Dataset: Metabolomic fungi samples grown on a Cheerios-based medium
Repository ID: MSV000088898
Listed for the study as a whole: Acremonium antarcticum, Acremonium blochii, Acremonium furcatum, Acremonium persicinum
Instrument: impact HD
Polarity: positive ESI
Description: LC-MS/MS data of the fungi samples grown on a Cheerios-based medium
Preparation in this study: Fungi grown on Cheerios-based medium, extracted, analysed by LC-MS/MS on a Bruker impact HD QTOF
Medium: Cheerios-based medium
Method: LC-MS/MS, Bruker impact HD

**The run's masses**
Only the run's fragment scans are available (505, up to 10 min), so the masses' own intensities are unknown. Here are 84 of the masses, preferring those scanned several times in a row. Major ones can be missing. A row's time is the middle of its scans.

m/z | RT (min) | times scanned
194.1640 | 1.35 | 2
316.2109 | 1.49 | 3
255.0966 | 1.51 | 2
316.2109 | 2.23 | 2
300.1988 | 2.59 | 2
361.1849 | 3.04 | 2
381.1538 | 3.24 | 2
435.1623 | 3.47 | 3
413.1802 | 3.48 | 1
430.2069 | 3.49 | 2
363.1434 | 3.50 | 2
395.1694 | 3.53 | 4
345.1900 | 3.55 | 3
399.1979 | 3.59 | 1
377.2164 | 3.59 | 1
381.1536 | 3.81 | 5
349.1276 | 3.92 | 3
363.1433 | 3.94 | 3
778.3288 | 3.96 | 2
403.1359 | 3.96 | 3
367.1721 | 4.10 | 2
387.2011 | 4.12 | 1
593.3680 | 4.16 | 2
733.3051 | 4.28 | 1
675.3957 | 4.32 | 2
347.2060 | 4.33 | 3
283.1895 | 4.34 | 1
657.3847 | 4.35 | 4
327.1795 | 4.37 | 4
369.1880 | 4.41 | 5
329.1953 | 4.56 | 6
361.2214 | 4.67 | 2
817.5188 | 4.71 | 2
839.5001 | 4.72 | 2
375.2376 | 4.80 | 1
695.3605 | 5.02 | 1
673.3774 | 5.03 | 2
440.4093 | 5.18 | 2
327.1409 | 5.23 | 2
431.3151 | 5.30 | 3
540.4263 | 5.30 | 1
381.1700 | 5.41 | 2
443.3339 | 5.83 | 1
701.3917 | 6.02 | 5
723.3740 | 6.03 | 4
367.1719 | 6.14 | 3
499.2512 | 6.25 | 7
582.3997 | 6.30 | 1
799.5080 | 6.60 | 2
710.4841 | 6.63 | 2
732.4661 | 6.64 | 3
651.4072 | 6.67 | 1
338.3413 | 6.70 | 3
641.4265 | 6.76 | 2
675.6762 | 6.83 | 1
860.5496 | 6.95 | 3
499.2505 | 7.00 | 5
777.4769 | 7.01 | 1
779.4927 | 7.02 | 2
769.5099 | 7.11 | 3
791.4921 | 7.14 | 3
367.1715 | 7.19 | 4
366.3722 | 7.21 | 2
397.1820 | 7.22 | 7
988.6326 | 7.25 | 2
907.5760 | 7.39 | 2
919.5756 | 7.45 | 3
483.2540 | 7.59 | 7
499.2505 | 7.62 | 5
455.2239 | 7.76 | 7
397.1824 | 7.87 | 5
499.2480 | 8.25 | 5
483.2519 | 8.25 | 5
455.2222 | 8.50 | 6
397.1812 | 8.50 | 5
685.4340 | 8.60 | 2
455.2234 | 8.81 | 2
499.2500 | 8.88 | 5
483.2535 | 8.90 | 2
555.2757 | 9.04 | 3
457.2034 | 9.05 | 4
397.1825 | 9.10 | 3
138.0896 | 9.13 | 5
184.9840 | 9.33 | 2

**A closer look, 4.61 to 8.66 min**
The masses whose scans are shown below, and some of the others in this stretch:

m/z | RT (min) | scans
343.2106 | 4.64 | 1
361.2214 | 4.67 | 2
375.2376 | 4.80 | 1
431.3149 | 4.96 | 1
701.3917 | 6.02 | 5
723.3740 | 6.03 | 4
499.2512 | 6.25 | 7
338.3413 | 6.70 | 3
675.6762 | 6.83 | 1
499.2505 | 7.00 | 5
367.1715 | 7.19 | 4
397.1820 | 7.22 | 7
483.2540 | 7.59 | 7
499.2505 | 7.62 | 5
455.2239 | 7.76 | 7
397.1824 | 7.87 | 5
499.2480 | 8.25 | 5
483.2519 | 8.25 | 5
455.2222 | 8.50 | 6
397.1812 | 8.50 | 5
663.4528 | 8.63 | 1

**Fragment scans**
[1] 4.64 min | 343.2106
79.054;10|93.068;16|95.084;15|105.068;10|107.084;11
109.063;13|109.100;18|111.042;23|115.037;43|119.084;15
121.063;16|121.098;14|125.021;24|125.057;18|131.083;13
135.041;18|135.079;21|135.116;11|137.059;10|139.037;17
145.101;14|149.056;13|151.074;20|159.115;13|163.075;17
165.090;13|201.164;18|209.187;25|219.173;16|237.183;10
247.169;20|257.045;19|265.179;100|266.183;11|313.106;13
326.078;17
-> Likely formula C18H30O6 ([M+H]+, ion C18H31O6+). Estimated probability 0.92.

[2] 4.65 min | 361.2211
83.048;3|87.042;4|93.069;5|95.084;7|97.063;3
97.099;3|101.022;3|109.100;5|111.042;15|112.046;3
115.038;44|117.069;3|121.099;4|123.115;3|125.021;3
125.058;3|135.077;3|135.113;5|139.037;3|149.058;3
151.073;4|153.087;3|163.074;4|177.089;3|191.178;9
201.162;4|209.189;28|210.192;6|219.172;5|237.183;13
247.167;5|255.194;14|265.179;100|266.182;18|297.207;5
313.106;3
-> C18H32O7, [M+H]+: CCCCCCCCCCC(C(=O)O)C(O)(CCC(=O)OC)C(=O)O or an isomer (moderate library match). The spectrum does not place double bonds or branches.

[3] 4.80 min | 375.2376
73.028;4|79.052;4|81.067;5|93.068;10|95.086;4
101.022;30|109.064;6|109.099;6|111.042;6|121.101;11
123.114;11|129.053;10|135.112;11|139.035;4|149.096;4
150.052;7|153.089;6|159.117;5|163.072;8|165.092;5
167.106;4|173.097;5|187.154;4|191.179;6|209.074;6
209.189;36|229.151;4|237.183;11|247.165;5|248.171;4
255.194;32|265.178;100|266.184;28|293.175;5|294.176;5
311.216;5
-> Likely formula C19H34O7 ([M+H]+, ion C19H35O7+). Estimated probability 0.93.

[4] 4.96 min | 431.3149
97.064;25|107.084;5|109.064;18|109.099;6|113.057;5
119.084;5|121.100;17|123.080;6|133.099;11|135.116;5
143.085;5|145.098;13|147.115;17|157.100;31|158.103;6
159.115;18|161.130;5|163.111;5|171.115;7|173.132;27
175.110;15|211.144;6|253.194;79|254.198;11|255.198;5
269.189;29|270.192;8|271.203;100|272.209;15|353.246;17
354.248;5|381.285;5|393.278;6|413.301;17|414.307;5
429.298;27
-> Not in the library, but it fragments like diosgenin (CC1CCC2(OC1)OC1CC3C4CC=C5CC(O)CCC5(C)C4CCC3(C)C1C2C) offset by +15.9949 = +O. (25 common, 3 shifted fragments) Likely C27H42O4, observed as [M+H]+. The scaffold is a hypothesis.

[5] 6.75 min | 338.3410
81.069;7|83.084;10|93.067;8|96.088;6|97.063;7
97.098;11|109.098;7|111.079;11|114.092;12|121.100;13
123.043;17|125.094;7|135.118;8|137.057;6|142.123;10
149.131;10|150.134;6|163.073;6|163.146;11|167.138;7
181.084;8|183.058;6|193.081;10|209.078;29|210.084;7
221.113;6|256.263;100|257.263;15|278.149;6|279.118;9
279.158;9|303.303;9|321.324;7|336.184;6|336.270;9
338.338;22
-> The ion is C22H44NO+. Estimated probability 0.96.

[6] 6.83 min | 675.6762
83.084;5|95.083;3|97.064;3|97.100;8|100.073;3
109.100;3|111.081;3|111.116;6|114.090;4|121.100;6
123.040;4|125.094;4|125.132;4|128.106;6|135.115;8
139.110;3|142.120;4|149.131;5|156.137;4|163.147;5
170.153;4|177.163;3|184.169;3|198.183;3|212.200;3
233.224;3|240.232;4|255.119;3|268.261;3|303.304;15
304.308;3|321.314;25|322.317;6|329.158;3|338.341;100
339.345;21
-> Fragment formulas: 338.341 C22H44NO+, 321.314 C22H41O+, 303.304 C22H39+, 135.115 C10H15+, 128.106 C7H14NO+, 97.100 C7H13+. The ion is C44H87N2O2+. Estimated probability 0.99. Likely class: Fatty Acyls.

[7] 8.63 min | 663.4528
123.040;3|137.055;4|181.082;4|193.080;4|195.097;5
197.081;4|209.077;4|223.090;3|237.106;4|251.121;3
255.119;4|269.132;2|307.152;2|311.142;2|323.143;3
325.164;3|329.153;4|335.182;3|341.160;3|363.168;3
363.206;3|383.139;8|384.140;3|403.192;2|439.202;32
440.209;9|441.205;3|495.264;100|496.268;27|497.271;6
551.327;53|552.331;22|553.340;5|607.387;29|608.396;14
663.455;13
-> Peaks explained: 551.327 C34H48O4P+, 495.264 C30H40O4P+, 439.202 C26H32O4P+. Tris(2,4-di-tert-butylphenyl)phosphate, C42H63O4P, [M+H]+, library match (level 2). SMILES CC(C)(C)c1ccc(OP(=O)(Oc2ccc(C(C)(C)C)cc2C(C)(C)C)Oc2ccc(C(C)(C)C)cc2C(C)(C)C)c(C(C)(C)C)c1

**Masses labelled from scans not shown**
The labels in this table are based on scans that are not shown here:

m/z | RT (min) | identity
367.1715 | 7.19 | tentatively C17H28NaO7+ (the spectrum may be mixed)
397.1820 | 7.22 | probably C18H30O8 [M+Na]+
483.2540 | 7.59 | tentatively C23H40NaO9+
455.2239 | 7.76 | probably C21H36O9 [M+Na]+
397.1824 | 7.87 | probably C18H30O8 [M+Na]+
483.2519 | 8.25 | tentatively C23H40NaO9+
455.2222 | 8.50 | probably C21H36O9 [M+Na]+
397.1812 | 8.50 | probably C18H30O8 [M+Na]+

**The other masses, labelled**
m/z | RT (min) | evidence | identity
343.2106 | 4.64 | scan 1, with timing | probably [M+H-H2O]+ of the molecule that gives 361.2214 (tentatively CCCCCCCCCCC(C(=O)O)C(O)(CCC(=O)OC)C(=O)O or an isomer)
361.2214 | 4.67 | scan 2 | tentatively CCCCCCCCCCC(C(=O)O)C(O)(CCC(=O)OC)C(=O)O or an isomer, C18H32O7 [M+H]+
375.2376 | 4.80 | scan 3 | probably C19H34O7 [M+H]+
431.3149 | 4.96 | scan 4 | probably C27H42O4 [M+H]+
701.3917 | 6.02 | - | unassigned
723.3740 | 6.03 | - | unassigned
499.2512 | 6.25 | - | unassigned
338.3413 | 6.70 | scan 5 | C22H44NO+
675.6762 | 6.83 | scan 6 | C44H87N2O2+
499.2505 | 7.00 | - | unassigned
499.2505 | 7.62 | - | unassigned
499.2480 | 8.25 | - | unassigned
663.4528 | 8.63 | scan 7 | putatively Tris(2,4-di-tert-butylphenyl)phosphate, C42H63O4P [M+H]+, usually a lab contaminant

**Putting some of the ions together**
- At 4.67 min, 2 masses probably come from one molecule, tentatively CCCCCCCCCCC(C(=O)O)C(O)(CCC(=O)OC)C(=O)O or an isomer (C18H32O7): 361.2214 [M+H]+ and 343.2106 [M+H-H2O]+.